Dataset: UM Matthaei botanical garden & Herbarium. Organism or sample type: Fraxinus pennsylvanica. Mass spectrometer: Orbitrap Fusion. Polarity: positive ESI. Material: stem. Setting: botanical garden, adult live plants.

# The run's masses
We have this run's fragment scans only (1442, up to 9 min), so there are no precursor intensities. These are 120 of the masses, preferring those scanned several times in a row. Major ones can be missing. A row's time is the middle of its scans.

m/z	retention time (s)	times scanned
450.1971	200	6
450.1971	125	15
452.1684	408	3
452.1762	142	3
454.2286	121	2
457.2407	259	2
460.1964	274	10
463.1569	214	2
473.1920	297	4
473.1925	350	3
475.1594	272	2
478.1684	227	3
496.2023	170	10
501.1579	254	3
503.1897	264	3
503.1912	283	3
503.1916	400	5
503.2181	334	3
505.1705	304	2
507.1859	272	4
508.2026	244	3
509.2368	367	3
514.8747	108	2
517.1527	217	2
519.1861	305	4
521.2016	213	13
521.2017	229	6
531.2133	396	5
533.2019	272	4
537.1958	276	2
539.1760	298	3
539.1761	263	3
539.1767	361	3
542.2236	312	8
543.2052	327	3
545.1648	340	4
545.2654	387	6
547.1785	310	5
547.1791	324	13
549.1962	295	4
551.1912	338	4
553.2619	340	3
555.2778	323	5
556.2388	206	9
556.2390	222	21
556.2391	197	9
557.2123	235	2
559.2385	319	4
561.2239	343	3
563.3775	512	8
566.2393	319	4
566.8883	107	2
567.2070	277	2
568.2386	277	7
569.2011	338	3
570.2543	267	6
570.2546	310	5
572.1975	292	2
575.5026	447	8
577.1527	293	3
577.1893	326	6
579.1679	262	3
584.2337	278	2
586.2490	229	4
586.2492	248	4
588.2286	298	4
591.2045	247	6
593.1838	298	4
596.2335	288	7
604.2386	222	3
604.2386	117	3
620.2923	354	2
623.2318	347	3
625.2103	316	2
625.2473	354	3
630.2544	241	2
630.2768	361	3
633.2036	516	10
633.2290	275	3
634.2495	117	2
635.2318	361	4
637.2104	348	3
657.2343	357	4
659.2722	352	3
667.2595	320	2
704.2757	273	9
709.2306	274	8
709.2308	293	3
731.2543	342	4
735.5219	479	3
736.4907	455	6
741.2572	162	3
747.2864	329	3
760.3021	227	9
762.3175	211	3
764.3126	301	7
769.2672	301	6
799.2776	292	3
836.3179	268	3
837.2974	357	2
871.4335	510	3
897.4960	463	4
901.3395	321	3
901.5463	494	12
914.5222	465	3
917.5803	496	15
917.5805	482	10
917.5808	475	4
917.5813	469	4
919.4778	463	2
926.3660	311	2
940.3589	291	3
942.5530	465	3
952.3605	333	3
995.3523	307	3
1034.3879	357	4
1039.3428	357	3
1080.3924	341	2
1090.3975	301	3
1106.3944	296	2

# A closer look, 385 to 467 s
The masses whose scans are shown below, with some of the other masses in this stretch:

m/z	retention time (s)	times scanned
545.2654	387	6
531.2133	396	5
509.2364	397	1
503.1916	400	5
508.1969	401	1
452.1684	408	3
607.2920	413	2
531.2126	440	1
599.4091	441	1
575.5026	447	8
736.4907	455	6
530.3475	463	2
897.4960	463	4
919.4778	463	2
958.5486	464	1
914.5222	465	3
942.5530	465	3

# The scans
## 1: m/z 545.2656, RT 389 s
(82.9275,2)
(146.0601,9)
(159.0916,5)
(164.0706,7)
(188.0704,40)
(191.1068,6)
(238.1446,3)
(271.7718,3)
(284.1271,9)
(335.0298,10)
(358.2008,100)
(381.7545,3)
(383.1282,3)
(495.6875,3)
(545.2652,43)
Formula candidates: C32H37N2O6+ 0.15. By mass alone: 159.0916 C10H11N2+.

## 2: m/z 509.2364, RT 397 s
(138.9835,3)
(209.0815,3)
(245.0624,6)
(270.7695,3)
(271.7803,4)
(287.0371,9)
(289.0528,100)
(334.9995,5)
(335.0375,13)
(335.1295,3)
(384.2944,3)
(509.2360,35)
Ion C24H38NaO10+, likely [M+Na]+ of C24H38O10; structure open.
Peak formulas, by exact mass: 245.0624 = C8H14NaO7+; 287.0371 = C9H12NaO9+; 289.0528 = C9H14NaO9+; 509.2360 = precursor

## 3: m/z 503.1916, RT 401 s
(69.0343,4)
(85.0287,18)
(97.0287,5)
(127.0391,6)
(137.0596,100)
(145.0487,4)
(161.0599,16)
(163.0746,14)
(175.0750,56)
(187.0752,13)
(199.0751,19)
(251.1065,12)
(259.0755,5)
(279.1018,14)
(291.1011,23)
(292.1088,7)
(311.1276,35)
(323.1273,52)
Ion formula C26H31O10+; adduct and structure open.
Peak formulas, by exact mass: 85.0287 = C4H5O2+; 97.0287 = C5H5O2+; 127.0391 = C6H7O3+; 137.0596 = C8H9O2+; 161.0599 = C10H9O2+; 163.0746 = C10H11O2+; 175.0750 = C11H11O2+; 187.0752 = C12H11O2+; 199.0751 = C13H11O2+; 251.1065 = C17H15O2+; 259.0755 = C18H11O2+; 279.1018 = C18H15O3+; 291.1011 = C19H15O3+; 311.1276 = C19H19O4+; 323.1273 = C20H19O4+

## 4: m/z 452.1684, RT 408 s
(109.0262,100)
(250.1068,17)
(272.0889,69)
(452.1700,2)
Best ion formula, uncertain: C23H27NNaO7+. Another ion of the same compound would help confirm this.
Peak formulas, by exact mass: 109.0262 = C4H6NaO2+; 250.1068 = C13H16NO4+; 272.0889 = C13H15NNaO4+; 452.1700 = precursor

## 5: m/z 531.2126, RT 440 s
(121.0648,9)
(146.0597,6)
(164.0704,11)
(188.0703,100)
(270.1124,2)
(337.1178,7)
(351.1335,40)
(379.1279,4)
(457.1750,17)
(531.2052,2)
Formula candidates: C30H31N2O7+ 0.54. Top candidate: [M+H]+ of C30H30N2O7. Assuming C30H31N2O7+: peaks explained: 457.1750 C27H25N2O5+, 351.1335 C20H19N2O4+, 337.1178 C19H17N2O4+, 188.0703 C11H10NO2+, 164.0704 C9H10NO2+, 146.0597 C9H8NO+, 121.0648 C8H9O+.

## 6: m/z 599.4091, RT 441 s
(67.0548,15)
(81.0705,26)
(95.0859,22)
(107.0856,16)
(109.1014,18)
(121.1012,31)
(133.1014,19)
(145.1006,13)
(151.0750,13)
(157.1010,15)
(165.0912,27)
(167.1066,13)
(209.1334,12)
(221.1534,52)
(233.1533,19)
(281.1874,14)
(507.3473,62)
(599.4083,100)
Ion formula C40H55O4+; adduct and structure open. Class: Prenol lipids.
Peak formulas, by exact mass: 67.0548 = C5H7+; 81.0705 = C6H9+; 95.0859 = C7H11+; 107.0856 = C8H11+; 109.1014 = C8H13+; 121.1012 = C9H13+; 133.1014 = C10H13+; 145.1006 = C11H13+; 151.0750 = C9H11O2+; 157.1010 = C12H13+; 165.0912 = C10H13O2+; 167.1066 = C10H15O2+; 221.1534 = C14H21O2+; 233.1533 = C15H21O2+; 507.3473 = C33H47O4+ (C7H8 lost); 599.4083 = precursor

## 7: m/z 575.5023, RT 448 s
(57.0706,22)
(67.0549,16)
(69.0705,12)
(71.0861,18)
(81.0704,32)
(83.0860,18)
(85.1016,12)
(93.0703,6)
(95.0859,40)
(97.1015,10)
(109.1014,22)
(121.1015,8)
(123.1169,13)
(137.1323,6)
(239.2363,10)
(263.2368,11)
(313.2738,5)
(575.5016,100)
Ion C37H67O4+, likely [M+H-H2O]+ of C37H68O5; structure open. Class: Glycerolipids.
Peak formulas, by exact mass: 57.0706 = C4H9+; 67.0549 = C5H7+; 69.0705 = C5H9+; 71.0861 = C5H11+; 81.0704 = C6H9+; 83.0860 = C6H11+; 85.1016 = C6H13+; 93.0703 = C7H9+; 95.0859 = C7H11+; 97.1015 = C7H13+; 109.1014 = C8H13+; 121.1015 = C9H13+; 123.1169 = C9H15+; 137.1323 = C10H17+; 239.2363 = C16H31O+; 263.2368 = C18H31O+; 313.2738 = C19H37O3+; 575.5016 = precursor

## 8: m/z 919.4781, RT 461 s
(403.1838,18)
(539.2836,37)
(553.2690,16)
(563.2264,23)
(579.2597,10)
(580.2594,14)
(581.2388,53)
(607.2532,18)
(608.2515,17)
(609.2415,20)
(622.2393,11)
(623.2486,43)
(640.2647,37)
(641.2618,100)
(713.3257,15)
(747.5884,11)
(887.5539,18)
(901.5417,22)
Ion formula C46H68N6NaO12+; adduct and structure open. Class: Benzene and substituted derivatives. Another ion of the same compound would help confirm this.
Peak formulas, by exact mass: 581.2388 = C32H37O10+; 607.2532 = C34H39O10+; 608.2515 = C25H39N5NaO11+; 622.2393 = C32H36N3O10+; 623.2486 = C34H39O11+

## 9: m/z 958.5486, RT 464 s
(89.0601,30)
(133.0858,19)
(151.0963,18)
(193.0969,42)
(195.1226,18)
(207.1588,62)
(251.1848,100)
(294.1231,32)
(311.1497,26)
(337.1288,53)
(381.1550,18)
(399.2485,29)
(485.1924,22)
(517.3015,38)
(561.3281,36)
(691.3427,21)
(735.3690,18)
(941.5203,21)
Neutral losses: NH3 to 941.5203. By mass alone: 151.0963 C6H15O4+, 133.0858 C6H13O3+, 89.0601 C4H9O2+. Possible markers: 133.0858 (polyethylene glycol unit), 89.0601 (polyethylene glycol unit).

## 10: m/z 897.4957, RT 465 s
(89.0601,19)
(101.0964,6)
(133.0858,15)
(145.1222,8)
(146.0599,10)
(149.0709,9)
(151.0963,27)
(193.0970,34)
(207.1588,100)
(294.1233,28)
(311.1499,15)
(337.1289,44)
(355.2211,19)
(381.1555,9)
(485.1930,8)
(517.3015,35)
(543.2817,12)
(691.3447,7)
[M+H]+ of C46H68N6O12; a weak lead is CCCCOCCOCCOCCOC(=O)Nc1ccc(C)c(NC(=O)NCc2cccc(CNC(=O)Nc3cc(NC(=O)OCCOCCOCCOCCCC)ccc3C)c2)c1 or something close to it.
Peak formulas, by exact mass: 101.0964 = C6H13O+; 145.1222 = C8H17O2+; 146.0599 = C9H8NO+; 149.0709 = C8H9N2O+; 151.0963 = C6H15O4+; 193.0970 = C10H13N2O2+; 207.1588 = C10H23O4+; 294.1233 = C17H16N3O2+; 311.1499 = C17H19N4O2+; 355.2211 = C16H29N5O4+•; 381.1555 = C20H21N4O4+; 543.2817 = C28H39N4O7+
Candidates for C46H68N6O12 [M+H]+, with the chance of each: CCCCOCCOCCOCCOC(=O)Nc1ccc(C)c(NC(=O)NCc2cccc(CNC(=O)Nc3cc(NC(=O)OCCOCCOCCOCCCC)ccc3C)c2)c1, p=0.35; CCCCOCCOCCOCCOC(=O)Nc1cc(NC(=O)NCc2cccc(CNC(=O)Nc3ccc(C)c(NC(=O)OCCOCCOCCOCCCC)c3)c2)ccc1C (in silico), p=0.05; not listed, p=0.60

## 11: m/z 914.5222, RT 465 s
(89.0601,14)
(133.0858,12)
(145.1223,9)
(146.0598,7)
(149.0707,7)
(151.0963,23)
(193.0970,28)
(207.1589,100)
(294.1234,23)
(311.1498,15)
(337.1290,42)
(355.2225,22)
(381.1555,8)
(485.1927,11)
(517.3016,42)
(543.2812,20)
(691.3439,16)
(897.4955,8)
Appears at about the same time as scan 10, and the two masses fit one molecule, C46H68N6O12, as [M+H]+ there and [M+NH4]+ here. [M+NH4]+ of C46H68N6O12; a weak lead is CCCCOCCOCCOCCOC(=O)Nc1ccc(C)c(NC(=O)NCc2cccc(CNC(=O)Nc3cc(NC(=O)OCCOCCOCCOCCCC)ccc3C)c2)c1 or something close to it. Class: Benzene and substituted derivatives.
Peak formulas, by exact mass: 145.1223 = C8H17O2+; 146.0598 = C9H8NO+; 149.0707 = C8H9N2O+; 151.0963 = C6H15O4+; 193.0970 = C10H13N2O2+; 207.1589 = C10H23O4+; 294.1234 = C17H16N3O2+; 311.1498 = C17H19N4O2+; 381.1555 = C20H21N4O4+; 691.3439 = C35H51N2O12+; 897.4955 = C46H69N6O12+ (NH3 lost)
Candidates for C46H68N6O12 [M+NH4]+, with the chance of each: CCCCOCCOCCOCCOC(=O)Nc1ccc(C)c(NC(=O)NCc2cccc(CNC(=O)Nc3cc(NC(=O)OCCOCCOCCOCCCC)ccc3C)c2)c1, p=0.33; CCCCOCCOCCOCCOC(=O)Nc1cc(NC(=O)NCc2cccc(CNC(=O)Nc3ccc(C)c(NC(=O)OCCOCCOCCOCCCC)c3)c2)ccc1C (in silico), p=0.06; not listed, p=0.61

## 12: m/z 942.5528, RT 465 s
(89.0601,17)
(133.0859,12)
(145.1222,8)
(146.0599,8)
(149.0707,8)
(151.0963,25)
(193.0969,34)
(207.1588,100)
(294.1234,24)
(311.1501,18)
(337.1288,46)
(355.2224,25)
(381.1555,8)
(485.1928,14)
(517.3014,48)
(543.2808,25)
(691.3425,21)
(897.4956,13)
Neutral losses: C2H7N to 897.4956. By mass alone: 151.0963 C6H15O4+, 145.1222 C8H17O2+, 133.0859 C6H13O3+, 89.0601 C4H9O2+. Possible markers: 89.0601 (polyethylene glycol unit).

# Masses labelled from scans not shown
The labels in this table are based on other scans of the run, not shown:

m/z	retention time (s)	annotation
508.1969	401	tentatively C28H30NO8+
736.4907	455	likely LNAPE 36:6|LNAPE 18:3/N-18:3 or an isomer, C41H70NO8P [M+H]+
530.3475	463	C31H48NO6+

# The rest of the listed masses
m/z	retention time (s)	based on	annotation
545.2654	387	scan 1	unassigned
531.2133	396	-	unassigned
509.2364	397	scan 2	probably C24H38O10 [M+Na]+
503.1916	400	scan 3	C26H31O10+
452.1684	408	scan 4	tentatively C23H27NNaO7+
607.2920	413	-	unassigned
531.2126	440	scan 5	unassigned
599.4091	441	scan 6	C40H55O4+
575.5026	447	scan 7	probably C37H68O5 [M+H-H2O]+
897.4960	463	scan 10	tentatively CCCCOCCOCCOCCOC(=O)Nc1ccc(C)c(NC(=O)NCc2cccc(CNC(=O)Nc3cc(NC(=O)OCCOCCOCCOCCCC)ccc3C)c2)c1 or an isomer, C46H68N6O12 [M+H]+, usually a lab contaminant
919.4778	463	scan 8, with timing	probably [M+Na]+ of the molecule that gives 897.4960 (C46H68N6O12), usually a lab contaminant
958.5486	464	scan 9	unassigned
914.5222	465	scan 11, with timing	probably [M+NH4]+ of the molecule that gives 897.4960 (C46H68N6O12), usually a lab contaminant
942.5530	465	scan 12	unassigned

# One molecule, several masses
- At 463 s, 3 masses probably come from one molecule, tentatively CCCCOCCOCCOCCOC(=O)Nc1ccc(C)c(NC(=O)NCc2cccc(CNC(=O)Nc3cc(NC(=O)OCCOCCOCCOCCCC)ccc3C)c2)c1 or an isomer (C46H68N6O12), usually a lab contaminant: 897.4960 [M+H]+, 919.4778 [M+Na]+ and 914.5222 [M+NH4]+.